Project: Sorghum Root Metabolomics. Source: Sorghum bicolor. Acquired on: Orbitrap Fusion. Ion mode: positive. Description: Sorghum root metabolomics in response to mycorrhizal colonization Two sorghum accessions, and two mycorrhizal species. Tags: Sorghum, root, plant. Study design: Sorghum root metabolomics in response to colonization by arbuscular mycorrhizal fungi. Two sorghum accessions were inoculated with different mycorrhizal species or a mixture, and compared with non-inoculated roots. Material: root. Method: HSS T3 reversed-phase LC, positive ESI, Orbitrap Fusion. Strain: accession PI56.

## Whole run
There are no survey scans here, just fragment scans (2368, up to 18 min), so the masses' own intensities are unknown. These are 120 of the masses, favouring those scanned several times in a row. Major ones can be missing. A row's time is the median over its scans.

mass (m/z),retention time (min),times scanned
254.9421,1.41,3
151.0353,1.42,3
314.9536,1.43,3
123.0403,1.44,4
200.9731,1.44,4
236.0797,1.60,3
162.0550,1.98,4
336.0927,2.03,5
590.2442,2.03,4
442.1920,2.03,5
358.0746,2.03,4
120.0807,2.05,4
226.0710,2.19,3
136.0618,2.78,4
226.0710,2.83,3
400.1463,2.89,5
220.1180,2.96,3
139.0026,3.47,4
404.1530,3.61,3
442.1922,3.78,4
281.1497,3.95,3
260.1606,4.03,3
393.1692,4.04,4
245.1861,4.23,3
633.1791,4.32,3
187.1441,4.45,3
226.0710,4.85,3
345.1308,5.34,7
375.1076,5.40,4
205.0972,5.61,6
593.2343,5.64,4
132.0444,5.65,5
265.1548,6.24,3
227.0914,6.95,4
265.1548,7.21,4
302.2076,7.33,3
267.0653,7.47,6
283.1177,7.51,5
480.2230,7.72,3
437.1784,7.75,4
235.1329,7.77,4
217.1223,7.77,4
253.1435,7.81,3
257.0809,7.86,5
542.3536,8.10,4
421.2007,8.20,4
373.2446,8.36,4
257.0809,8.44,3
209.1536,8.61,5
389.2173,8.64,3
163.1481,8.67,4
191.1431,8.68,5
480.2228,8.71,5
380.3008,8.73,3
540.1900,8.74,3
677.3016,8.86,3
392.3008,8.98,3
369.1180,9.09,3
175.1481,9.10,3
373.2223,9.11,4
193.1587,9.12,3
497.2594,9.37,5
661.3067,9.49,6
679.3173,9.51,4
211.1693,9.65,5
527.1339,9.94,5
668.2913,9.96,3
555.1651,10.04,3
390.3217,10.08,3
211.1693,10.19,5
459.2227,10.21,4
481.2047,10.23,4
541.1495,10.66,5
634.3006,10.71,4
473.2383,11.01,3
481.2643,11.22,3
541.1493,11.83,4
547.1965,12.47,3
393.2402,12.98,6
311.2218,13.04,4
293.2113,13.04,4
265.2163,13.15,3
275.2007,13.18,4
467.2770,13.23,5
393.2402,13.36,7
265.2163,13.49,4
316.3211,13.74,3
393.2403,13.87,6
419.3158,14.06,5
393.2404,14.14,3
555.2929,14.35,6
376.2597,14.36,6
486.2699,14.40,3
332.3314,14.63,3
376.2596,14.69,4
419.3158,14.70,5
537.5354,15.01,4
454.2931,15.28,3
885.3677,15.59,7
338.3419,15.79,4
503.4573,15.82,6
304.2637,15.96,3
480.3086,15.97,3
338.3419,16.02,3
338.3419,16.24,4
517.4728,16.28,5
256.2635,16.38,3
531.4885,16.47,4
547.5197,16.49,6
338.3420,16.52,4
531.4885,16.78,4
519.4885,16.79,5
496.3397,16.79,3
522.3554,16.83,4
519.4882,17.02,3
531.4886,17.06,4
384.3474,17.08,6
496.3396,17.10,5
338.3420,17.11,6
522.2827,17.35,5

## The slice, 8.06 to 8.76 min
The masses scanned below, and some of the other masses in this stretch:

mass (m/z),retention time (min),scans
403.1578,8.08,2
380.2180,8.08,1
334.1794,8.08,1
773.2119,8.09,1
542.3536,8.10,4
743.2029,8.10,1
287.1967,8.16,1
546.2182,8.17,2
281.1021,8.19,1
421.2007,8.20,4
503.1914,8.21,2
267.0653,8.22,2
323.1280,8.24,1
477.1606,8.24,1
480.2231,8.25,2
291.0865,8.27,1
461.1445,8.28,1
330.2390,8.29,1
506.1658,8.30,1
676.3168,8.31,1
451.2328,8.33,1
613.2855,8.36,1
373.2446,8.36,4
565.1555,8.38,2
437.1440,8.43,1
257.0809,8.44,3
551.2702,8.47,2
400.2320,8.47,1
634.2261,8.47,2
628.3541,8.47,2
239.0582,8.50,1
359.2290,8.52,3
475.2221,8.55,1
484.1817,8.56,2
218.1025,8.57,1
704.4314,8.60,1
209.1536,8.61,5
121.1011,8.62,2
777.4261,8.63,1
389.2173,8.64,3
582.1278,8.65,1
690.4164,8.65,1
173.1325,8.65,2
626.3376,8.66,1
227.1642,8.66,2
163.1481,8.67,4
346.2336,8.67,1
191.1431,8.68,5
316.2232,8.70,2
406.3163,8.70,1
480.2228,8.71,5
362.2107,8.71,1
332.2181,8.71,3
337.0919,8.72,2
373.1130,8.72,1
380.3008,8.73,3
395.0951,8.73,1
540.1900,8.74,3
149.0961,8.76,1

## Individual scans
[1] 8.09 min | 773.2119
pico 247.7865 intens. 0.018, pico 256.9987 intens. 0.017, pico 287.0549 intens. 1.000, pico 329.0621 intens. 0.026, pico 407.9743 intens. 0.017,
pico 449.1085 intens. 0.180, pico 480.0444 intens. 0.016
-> Likely Kaempferol 3-sophoroside-7-glucoside, O=c1c(OC2OC(CO)C(O)C(O)C2OC2OC(CO)C(O)C(O)C2O)c(-c2ccc(O)cc2)oc2cc(OC3OC(CO)C(O)C(O)C3O)cc(O)c12 or a close isomer (C33H40O21, [M+H]+). Likely class: Flavonoids.
Fragment ions: 287.0549 C15H11O6+

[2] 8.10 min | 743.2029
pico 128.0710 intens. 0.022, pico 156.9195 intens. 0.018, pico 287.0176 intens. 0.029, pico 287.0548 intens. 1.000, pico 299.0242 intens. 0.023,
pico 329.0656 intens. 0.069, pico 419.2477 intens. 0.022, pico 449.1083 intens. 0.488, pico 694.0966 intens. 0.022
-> [M]+ of C32H39O20; a weak lead is Cyanidin-3-O-sambubioside-5-O-glucoside, OCC1OC(Oc2cc(O)cc3[o+]c(-c4ccc(O)c(O)c4)c(OC4OC(CO)C(O)C(O)C4OC4OCC(O)C(O)C4O)cc23)C(O)C(O)C1O or something close to it.
Fragment ions: 287.0548 C15H11O6+
Structure candidates for C32H39O20 [M]+, most likely first: 22% Cyanidin-3-O-sambubioside-5-O-glucoside, OCC1OC(Oc2cc(O)cc3[o+]c(-c4ccc(O)c(O)c4)c(OC4OC(CO)C(O)C(O)C4OC4OCC(O)C(O)C4O)cc23)C(O)C(O)C1O | 78% not listed

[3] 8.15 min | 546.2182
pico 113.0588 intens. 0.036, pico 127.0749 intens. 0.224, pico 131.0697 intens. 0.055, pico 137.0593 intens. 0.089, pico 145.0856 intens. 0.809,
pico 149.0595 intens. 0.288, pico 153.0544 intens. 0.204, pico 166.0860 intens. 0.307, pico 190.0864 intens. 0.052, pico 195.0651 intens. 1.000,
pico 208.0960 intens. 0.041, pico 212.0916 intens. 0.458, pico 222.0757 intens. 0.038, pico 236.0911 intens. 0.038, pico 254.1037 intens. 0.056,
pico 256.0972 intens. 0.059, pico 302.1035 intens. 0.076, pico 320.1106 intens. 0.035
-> Likely formula C24H35NO13 ([M+H]+, ion C24H36NO13+).
Fragment ions: 127.0749 C7H11O2+ | 131.0697 C6H11O3+ | 137.0593 C8H9O2+ | 145.0856 C7H13O3+ | 149.0595 C9H9O2+ | 153.0544 C8H9O3+ | 166.0860 C9H12NO2+ | 190.0864 C11H12NO2+ | 195.0651 C10H11O4+ | 208.0960 C11H14NO3+ | 212.0916 C10H14NO4+

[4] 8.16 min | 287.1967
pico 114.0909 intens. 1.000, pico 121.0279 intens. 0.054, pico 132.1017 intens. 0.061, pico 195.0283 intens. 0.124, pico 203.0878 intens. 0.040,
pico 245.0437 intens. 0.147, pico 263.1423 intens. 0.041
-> Likely formula C14H26N2O4 ([M+H]+, ion C14H27N2O4+).
Fragment ions: 114.0909 C6H12NO+ | 121.0279 C7H5O2+ | 132.1017 C6H14NO2+
Structure candidates for C14H26N2O4 [M+H]+, most likely first: 41% 6-(6-acetamidohexanoylamino)hexanoic acid, CC(=O)NCCCCCC(=O)NCCCCCC(=O)O | 8% 2-(6-acetamidohexanoylamino)-4-methylpentanoic acid, CC(=O)NCCCCCC(=O)NC(CC(C)C)C(=O)O | 4% CC(=O)NCCCCNC(=O)CCCCCCC(=O)O (in silico) | 47% not listed

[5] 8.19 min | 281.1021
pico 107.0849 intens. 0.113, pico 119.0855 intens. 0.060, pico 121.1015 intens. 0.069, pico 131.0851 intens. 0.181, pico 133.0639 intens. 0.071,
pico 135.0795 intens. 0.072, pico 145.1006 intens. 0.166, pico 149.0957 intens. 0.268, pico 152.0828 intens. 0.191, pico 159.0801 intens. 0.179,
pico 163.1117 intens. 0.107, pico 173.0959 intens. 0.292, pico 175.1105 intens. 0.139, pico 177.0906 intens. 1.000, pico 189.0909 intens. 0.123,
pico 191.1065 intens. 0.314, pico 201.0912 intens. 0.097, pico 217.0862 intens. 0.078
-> Likely formula C14H16O6 ([M+H]+, ion C14H17O6+).
Fragment ions: 107.0849 C8H11+ | 119.0855 C9H11+ | 121.1015 C9H13+ | 131.0851 C10H11+ | 133.0639 C9H9O+ | 135.0795 C9H11O+ | 145.1006 C11H13+ | 149.0957 C10H13O+ | 152.0828 C9H12O2+• | 159.0801 C11H11O+ | 163.1117 C11H15O+ | 173.0959 C12H13O+ | 175.1105 C12H15O+ | 177.0906 C11H13O2+ | 189.0909 C12H13O2+ (loss of C2H4O4) | 191.1065 C12H15O2+ (loss of C2H2O4) | 201.0912 C13H13O2+ (loss of CH4O4) | 217.0862 C13H13O3+ (loss of CH2O2 + H2O)

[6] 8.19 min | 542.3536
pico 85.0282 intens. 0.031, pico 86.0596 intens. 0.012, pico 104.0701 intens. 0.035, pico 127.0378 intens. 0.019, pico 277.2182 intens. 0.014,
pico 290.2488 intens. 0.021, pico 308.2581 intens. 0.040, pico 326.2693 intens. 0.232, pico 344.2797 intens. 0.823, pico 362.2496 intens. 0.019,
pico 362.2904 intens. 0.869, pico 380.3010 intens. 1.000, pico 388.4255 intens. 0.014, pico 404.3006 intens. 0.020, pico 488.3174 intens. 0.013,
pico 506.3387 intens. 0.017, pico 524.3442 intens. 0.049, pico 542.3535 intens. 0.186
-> Composition C25H52NO11+; not identified further.

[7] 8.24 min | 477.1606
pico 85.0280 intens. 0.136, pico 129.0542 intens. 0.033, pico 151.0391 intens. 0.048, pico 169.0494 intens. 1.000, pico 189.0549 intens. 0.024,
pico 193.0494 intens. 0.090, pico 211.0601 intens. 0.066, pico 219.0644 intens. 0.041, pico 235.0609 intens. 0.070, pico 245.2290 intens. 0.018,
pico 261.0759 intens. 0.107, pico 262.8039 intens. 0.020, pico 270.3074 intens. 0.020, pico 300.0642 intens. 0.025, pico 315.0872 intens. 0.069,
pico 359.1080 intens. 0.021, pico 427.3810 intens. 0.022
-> Likely formula C20H28O13 ([M+H]+, ion C20H29O13+).
Fragment ions: 85.0280 C4H5O2+ | 151.0391 C8H7O3+ | 169.0494 C8H9O4+ | 193.0494 C10H9O4+ | 211.0601 C10H11O5+ | 219.0644 C12H11O4+ | 261.0759 C14H13O5+
Structure candidates for C20H28O13 [M+H]+, most likely first: 11% CC(=O)c1c(O)cc(OC2OC(CO)C(O)C(O)C2OC2OC(C)C(O)C(O)C2O)cc1O | 9% CC(=O)c1c(O)cc(OC2OC(COC3OC(C)C(O)C(O)C3O)C(O)C(O)C2O)cc1O (in silico) | 80% not listed

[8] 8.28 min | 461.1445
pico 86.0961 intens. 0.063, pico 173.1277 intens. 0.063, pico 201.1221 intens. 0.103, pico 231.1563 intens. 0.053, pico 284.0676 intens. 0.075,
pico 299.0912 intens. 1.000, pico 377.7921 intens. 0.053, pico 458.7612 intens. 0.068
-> Best ion formula, uncertain: C23H25O10+. This scan alone may not settle the call.
Fragment ions: 299.0912 C17H15O5+

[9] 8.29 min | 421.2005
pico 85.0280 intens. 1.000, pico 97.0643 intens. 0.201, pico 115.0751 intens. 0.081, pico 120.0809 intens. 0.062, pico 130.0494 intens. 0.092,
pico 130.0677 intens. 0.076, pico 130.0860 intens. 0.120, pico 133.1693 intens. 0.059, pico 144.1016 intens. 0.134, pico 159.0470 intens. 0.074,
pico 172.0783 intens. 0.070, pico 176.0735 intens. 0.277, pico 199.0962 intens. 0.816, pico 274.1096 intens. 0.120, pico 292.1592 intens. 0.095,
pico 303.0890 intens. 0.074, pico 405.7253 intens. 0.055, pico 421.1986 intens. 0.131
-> Likely formula C18H32N2O7S ([M+H]+, ion C18H33N2O7S+).
Fragment ions: 85.0280 C4H5O2+ | 97.0643 C6H9O+ | 115.0751 C6H11O2+ | 120.0809 C8H10N+ | 130.0494 C5H8NO3+ | 130.0677 C6H12NS+ | 130.0860 C6H12NO2+ | 144.1016 C7H14NO2+ | 159.0470 C7H11O2S+ | 172.0783 C8H14NOS+ | 176.0735 C7H14NO2S+ | 199.0962 C10H15O4+ | 274.1096 C12H20NO4S+ | 303.0890 C13H19O6S+ | 421.1986 precursor
Structure candidates for C18H32N2O7S [M+H]+, most likely first: 18% CCCC(CC(=O)OC(CC(=O)[O-])C[N+](C)(C)C)SCC(NC(C)=O)C(=O)O (in silico) | 82% not listed

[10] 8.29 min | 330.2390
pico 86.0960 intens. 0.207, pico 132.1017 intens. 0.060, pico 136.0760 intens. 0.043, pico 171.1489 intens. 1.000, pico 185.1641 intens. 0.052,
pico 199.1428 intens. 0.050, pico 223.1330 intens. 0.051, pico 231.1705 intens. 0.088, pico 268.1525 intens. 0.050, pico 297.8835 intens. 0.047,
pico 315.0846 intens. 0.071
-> Likely formula C16H31N3O4 ([M+H]+, ion C16H32N3O4+).
Fragment ions: 86.0960 C5H12N+ | 132.1017 C6H14NO2+ | 136.0760 C8H10NO+ | 171.1489 C9H19N2O+ | 185.1641 C10H21N2O+ | 199.1428 C10H19N2O2+ | 223.1330 C13H19O3+ | 231.1705 C11H23N2O3+ (loss of C5H9NO)
Structure candidates for C16H31N3O4 [M+H]+, most likely first: 25% Val-Val-Ile, CCC(C)C(NC(=O)C(NC(=O)C(N)C(C)C)C(C)C)C(=O)O | 16% Val-Val-Leu, CC(C)CC(NC(=O)C(NC(=O)C(N)C(C)C)C(C)C)C(=O)O | 59% not listed

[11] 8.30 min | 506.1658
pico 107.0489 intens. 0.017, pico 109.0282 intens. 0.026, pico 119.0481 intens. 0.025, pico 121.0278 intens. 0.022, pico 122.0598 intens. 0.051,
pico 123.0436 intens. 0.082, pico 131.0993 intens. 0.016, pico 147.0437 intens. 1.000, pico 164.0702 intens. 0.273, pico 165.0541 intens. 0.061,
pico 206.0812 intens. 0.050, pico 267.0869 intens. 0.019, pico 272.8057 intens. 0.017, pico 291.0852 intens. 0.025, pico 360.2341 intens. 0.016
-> Composition C24H28NO11+; not identified further.
Fragment ions: 122.0598 C7H8NO+ | 123.0436 C7H7O2+ | 147.0437 C9H7O2+ | 164.0702 C9H10NO2+ | 165.0541 C9H9O3+ | 206.0812 C11H12NO3+

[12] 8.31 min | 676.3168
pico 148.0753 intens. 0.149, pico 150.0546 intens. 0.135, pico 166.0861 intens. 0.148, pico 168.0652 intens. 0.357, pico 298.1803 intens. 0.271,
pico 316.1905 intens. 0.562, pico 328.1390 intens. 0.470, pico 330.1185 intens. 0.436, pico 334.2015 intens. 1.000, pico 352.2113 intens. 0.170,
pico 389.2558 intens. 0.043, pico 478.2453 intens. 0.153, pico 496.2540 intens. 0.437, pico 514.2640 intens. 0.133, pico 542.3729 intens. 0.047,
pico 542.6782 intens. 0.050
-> Precursor loses C12H20O10 to 352.2113. By mass alone: 168.0652 C8H10NO3+, 166.0861 C9H12NO2+.

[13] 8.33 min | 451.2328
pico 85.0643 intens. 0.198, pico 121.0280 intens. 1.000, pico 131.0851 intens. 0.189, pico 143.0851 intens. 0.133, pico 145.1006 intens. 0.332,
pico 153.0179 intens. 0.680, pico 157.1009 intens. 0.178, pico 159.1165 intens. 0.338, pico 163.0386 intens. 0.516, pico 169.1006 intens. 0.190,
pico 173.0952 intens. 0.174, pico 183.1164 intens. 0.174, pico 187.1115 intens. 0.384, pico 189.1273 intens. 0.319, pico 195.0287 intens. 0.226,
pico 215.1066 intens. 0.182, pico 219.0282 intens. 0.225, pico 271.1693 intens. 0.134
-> Best ion formula, uncertain: C24H35O8+.
Fragment ions: 85.0643 C5H9O+ | 121.0280 C7H5O2+ | 131.0851 C10H11+ | 143.0851 C11H11+ | 145.1006 C11H13+ | 153.0179 C7H5O4+ | 157.1009 C12H13+ | 159.1165 C12H15+ | 163.0386 C9H7O3+ | 169.1006 C13H13+ | 173.0952 C12H13O+ | 183.1164 C14H15+ | 187.1115 C13H15O+ | 189.1273 C13H17O+ | 195.0287 C9H7O5+ | 215.1066 C14H15O2+ | 219.0282 C11H7O5+ | 271.1693 C18H23O2+

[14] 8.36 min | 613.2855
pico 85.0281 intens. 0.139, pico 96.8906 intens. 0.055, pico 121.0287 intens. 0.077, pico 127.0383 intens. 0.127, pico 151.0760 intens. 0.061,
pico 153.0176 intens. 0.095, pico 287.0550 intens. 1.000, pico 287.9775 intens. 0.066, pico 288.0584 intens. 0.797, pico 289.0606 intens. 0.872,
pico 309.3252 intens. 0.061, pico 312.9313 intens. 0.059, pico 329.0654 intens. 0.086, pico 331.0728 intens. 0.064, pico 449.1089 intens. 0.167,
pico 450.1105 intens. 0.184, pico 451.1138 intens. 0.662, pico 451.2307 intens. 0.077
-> By mass alone: 127.0383 C6H7O3+, 85.0281 C4H5O2+.

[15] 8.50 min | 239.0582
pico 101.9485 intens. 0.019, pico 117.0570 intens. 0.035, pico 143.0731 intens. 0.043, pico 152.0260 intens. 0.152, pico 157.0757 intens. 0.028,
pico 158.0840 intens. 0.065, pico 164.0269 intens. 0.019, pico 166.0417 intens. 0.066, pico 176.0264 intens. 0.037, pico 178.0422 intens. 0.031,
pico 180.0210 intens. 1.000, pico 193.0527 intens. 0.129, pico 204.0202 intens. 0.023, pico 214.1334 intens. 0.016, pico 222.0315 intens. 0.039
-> Likely formula C11H11ClN2O2 ([M+H]+, ion C11H12ClN2O2+).
Fragment ions: 152.0260 C8H7ClN+ (loss of C3H5NO2) | 166.0417 C9H9ClN+ (loss of C2H3NO2) | 180.0210 C9H7ClNO+ (loss of C2H5NO) | 193.0527 C10H10ClN2+ (loss of CH2O2)
Structure candidates for C11H11ClN2O2 [M+H]+, most likely first: 21% NC(Cc1c[nH]c2cc(Cl)ccc12)C(=O)O | 17% NC(Cc1c[nH]c2c(Cl)cccc12)C(=O)O | 10% 2-amino-3-(4-chloro-1H-indol-3-yl)propanoic acid, NC(Cc1c[nH]c2cccc(Cl)c12)C(=O)O | 5% 5-chloro-dl-tryptophan, NC(Cc1c[nH]c2ccc(Cl)cc12)C(=O)O | 47% not listed

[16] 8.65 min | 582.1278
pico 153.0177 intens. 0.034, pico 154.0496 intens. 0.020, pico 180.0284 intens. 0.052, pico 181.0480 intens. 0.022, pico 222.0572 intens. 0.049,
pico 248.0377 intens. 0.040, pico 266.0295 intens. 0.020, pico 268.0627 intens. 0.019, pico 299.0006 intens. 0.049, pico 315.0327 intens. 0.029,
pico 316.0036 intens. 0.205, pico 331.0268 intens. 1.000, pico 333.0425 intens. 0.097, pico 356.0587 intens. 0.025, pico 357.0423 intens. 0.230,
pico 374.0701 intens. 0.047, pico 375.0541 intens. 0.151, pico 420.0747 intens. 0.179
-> Likely formula C25H27NO13S ([M+H]+, ion C25H28NO13S+).
Fragment ions: 180.0284 C8H6NO4+ | 222.0572 C11H12NO2S+ | 248.0377 C12H10NO3S+ | 316.0036 C15H8O6S+• | 331.0268 C16H11O6S+ | 333.0425 C16H13O6S+ | 357.0423 C18H13O6S+ | 374.0701 C14H16NO11+ | 375.0541 C14H15O12+ | 420.0747 C19H18NO8S+

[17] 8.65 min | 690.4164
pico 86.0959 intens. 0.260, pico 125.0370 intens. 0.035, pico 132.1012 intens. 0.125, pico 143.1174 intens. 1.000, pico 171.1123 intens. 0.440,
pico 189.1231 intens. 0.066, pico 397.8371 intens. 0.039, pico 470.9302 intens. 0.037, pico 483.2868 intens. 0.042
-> By mass alone: 171.1123 C8H15N2O2+, 143.1174 C7H15N2O+, 132.1012 C6H14NO2+, 86.0959 C5H12N+. Commonly read as 86.0959 (leucine or isoleucine immonium), though other structures fit.

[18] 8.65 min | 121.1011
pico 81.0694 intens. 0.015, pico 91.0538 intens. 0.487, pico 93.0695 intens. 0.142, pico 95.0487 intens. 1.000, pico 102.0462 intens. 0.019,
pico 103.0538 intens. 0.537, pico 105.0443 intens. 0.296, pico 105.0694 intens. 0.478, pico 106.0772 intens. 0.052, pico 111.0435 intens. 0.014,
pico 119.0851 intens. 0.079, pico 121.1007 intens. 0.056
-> Composition C9H13+; not identified further. Much of the strong signal is not assigned to this ion.

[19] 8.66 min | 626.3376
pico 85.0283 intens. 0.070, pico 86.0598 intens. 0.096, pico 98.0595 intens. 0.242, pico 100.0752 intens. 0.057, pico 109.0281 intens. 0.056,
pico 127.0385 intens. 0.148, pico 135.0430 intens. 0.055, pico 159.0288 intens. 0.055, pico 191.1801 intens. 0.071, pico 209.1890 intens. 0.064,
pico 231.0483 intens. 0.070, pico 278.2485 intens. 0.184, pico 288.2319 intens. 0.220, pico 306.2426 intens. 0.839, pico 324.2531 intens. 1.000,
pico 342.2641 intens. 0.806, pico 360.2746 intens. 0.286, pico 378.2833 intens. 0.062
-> By mass alone: 159.0288 C6H7O5+, 127.0385 C6H7O3+, 109.0281 C6H5O2+, 100.0752 C5H10NO+, 98.0595 C5H8NO+, 86.0598 C4H8NO+, 85.0283 C4H5O2+.

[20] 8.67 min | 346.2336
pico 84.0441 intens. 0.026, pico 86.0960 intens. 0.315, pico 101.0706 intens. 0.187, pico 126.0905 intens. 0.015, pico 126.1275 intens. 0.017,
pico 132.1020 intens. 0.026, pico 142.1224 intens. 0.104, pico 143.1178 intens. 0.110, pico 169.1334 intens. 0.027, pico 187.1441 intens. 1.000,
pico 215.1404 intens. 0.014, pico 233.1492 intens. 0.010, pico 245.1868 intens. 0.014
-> Likely formula C16H31N3O5 ([M+H]+, ion C16H32N3O5+).
Fragment ions: 86.0960 C5H12N+ | 101.0706 C4H9N2O+ | 142.1224 C8H16NO+ | 143.1178 C7H15N2O+ | 187.1441 C9H19N2O2+
Structure candidates for C16H31N3O5 [M+H]+, most likely first: 10% Thr-Ile-Leu, CCC(C)C(NC(=O)C(N)C(C)O)C(=O)NC(CC(C)C)C(=O)O | 8% Thr-Ile-Ile, CCC(C)C(NC(=O)C(NC(=O)C(N)C(C)O)C(C)CC)C(=O)O | 5% Thr-Leu-Ile, CCC(C)C(NC(=O)C(CC(C)C)NC(=O)C(N)C(C)O)C(=O)O | 4% Thr-Leu-Leu, CC(C)CC(NC(=O)C(CC(C)C)NC(=O)C(N)C(C)O)C(=O)O | 73% not listed

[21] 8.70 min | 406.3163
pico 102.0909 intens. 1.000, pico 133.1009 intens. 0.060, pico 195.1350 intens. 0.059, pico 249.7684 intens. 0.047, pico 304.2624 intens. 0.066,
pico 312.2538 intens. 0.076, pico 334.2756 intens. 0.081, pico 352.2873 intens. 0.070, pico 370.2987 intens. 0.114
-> Likely formula C21H43NO6 ([M+H]+, ion C21H44NO6+).
Fragment ions: 102.0909 C5H12NO+ | 133.1009 C10H13+ | 304.2624 C20H34NO+

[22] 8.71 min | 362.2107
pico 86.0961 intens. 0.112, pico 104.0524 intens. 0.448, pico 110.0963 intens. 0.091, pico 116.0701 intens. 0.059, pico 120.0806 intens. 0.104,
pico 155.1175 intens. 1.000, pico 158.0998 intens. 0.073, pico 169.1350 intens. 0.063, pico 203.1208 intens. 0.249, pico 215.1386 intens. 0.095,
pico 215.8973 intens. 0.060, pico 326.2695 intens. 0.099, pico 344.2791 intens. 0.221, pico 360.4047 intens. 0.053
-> Likely formula C16H31N3O4S ([M+H]+, ion C16H32N3O4S+).
Fragment ions: 86.0961 C5H12N+ | 104.0524 C4H10NS+ | 110.0963 C7H12N+ | 116.0701 C5H10NO2+ | 120.0806 C8H10N+ | 155.1175 C8H15N2O+ | 158.0998 C8H16NS+ | 203.1208 C9H19N2OS+ | 215.1386 C10H19N2O3+
Structure candidates for C16H31N3O4S [M+H]+, most likely first: 13% Met-Val-Leu, CSCCC(N)C(=O)NC(C(=O)NC(CC(C)C)C(=O)O)C(C)C | 3% Val-Met-Leu, CSCCC(NC(=O)C(N)C(C)C)C(=O)NC(CC(C)C)C(=O)O | 3% Val-Met-Ile, CCC(C)C(NC(=O)C(CCSC)NC(=O)C(N)C(C)C)C(=O)O | 81% not listed

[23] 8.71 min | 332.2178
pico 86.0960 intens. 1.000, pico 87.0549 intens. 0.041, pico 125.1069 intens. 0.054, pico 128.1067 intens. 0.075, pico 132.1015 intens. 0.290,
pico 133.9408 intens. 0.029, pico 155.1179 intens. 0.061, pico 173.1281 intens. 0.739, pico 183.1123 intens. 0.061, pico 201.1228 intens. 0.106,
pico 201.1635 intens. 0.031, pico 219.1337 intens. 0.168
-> Likely formula C15H29N3O5 ([M+H]+, ion C15H30N3O5+).
Fragment ions: 86.0960 C5H12N+ | 87.0549 C3H7N2O+ | 125.1069 C7H13N2+ | 128.1067 C7H14NO+ | 132.1015 C6H14NO2+ | 155.1179 C8H15N2O+ | 173.1281 C8H17N2O2+ | 183.1123 C9H15N2O2+ | 201.1228 C9H17N2O3+ | 219.1337 C9H19N2O4+
Structure candidates for C15H29N3O5 [M+H]+, most likely first: 11% Ile-Ser-Ile, CCC(C)C(N)C(=O)NC(CO)C(=O)NC(C(=O)O)C(C)CC | 6% Leu-Ser-Leu, CC(C)CC(N)C(=O)NC(CO)C(=O)NC(CC(C)C)C(=O)O | 4% Ile-Ser-Leu, CCC(C)C(N)C(=O)NC(CO)C(=O)NC(CC(C)C)C(=O)O | 4% Leu-Ser-Ile, CCC(C)C(NC(=O)C(CO)NC(=O)C(N)CC(C)C)C(=O)O | 75% not listed

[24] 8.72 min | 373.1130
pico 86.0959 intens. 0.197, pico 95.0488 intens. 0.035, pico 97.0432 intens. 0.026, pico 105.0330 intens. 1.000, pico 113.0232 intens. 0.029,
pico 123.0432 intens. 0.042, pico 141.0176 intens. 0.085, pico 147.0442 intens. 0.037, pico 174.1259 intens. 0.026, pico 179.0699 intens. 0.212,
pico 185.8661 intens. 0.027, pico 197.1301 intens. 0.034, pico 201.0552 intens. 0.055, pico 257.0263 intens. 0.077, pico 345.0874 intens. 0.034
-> By mass alone: 141.0176 C6H5O4+, 86.0959 C5H12N+. Commonly read as 86.0959 (leucine or isoleucine immonium), though other structures fit.

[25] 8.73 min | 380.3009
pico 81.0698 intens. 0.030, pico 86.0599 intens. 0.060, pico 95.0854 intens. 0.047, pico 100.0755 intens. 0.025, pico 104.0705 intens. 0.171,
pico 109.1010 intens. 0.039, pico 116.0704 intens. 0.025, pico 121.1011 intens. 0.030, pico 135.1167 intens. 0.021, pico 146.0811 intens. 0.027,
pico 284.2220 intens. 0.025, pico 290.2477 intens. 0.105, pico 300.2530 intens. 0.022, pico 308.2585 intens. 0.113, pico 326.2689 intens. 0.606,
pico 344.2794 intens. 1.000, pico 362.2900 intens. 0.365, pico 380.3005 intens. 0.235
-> Likely formula C19H41NO6 ([M+H]+, ion C19H42NO6+).
Fragment ions: 86.0599 C4H8NO+ | 95.0854 C7H11+ | 104.0705 C4H10NO2+ | 290.2477 C19H32NO+ | 308.2585 C19H34NO2+ | 326.2689 C19H36NO3+ (loss of 3 H2O) | 344.2794 C19H38NO4+ (loss of 2 H2O) | 362.2900 C19H40NO5+ (loss of H2O) | 380.3005 precursor

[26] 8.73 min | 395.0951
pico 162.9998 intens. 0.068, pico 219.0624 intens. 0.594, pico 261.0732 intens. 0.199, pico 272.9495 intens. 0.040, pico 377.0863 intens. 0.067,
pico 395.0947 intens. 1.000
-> [M+Na]+ of C16H20O10; a weak lead is O=C(OCC(O)COC1OC(C(=O)O)C(O)C(O)C1O)c1ccccc1 or something close to it.
Fragment ions: 162.9998 C6H4NaO4+ | 219.0624 C10H12NaO4+ | 261.0732 C12H14NaO5+ | 395.0947 precursor
Structure candidates for C16H20O10 [M+Na]+, most likely first: 28% O=C(OCC(O)COC1OC(C(=O)O)C(O)C(O)C1O)c1ccccc1 | 72% not listed

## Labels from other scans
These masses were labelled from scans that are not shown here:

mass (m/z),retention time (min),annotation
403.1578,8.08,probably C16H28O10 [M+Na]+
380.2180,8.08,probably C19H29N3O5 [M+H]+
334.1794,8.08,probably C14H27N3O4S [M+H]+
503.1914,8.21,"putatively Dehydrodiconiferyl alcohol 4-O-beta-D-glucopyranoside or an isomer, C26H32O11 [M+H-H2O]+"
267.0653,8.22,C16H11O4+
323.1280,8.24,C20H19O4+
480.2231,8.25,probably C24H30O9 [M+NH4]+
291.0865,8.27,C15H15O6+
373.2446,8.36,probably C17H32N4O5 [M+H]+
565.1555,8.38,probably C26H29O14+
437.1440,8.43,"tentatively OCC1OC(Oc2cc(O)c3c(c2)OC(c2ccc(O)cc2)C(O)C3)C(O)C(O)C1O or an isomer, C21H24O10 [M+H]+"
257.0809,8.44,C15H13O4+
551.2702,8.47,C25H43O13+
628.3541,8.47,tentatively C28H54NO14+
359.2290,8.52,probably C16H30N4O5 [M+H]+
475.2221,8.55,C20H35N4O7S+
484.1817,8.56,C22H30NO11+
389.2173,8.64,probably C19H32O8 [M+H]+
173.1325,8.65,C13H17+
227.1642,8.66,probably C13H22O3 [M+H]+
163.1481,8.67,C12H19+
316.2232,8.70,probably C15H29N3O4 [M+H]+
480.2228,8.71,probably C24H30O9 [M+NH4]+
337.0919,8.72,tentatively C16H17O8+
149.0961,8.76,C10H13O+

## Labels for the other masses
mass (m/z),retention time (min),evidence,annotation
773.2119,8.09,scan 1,"likely Kaempferol 3-sophoroside-7-glucoside or an isomer, C33H40O21 [M+H]+"
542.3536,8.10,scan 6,probably C25H52NO11+
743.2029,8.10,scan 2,"tentatively Cyanidin-3-O-sambubioside-5-O-glucoside or an isomer, C32H39O20 [M]+"
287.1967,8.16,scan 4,probably C14H26N2O4 [M+H]+
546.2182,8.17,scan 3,probably C24H35NO13 [M+H]+
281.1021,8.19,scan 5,probably C14H16O6 [M+H]+
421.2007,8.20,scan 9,probably C18H32N2O7S [M+H]+
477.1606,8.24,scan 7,probably C20H28O13 [M+H]+
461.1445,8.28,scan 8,tentatively C23H25O10+
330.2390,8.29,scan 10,probably C16H31N3O4 [M+H]+
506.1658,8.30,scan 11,C24H28NO11+
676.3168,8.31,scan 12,unknown
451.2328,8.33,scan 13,tentatively C24H35O8+
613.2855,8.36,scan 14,unknown
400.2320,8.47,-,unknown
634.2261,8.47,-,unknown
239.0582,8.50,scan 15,probably C11H11ClN2O2 [M+H]+
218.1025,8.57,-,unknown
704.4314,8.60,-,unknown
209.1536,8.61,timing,probably [M+H-H2O]+ of the molecule that gives 227.1642 (C13H22O3)
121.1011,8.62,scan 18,probably C9H13+ (the spectrum may be mixed)
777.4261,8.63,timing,probably [2M+H]+ of the molecule that gives 389.2173 (C19H32O8)
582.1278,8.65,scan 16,probably C25H27NO13S [M+H]+
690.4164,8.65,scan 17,unknown
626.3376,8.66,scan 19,unknown
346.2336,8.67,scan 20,probably C16H31N3O5 [M+H]+
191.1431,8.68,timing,probably [M+H-2H2O]+ of the molecule that gives 227.1642 (C13H22O3)
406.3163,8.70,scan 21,probably C21H43NO6 [M+H]+
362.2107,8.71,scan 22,probably C16H31N3O4S [M+H]+
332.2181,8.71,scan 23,probably C15H29N3O5 [M+H]+
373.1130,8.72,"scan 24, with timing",probably [M+H]+ of the molecule that gives 395.0951 (tentatively O=C(OCC(O)COC1OC(C(=O)O)C(O)C(O)C1O)c1ccccc1 or an isomer)
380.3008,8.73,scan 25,probably C19H41NO6 [M+H]+
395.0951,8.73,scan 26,"tentatively O=C(OCC(O)COC1OC(C(=O)O)C(O)C(O)C1O)c1ccccc1 or an isomer, C16H20O10 [M+Na]+"
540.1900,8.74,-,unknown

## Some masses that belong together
- At 8.64 min, 2 masses probably come from one molecule, C19H32O8: 389.2173 [M+H]+ and 777.4261 [2M+H]+.
- At 8.66 min, 3 masses probably come from one molecule, C13H22O3: 227.1642 [M+H]+, 209.1536 [M+H-H2O]+ and 191.1431 [M+H-2H2O]+.
- At 8.73 min, 2 masses probably come from one molecule, tentatively O=C(OCC(O)COC1OC(C(=O)O)C(O)C(O)C1O)c1ccccc1 or an isomer (C16H20O10): 395.0951 [M+Na]+ and 373.1130 [M+H]+.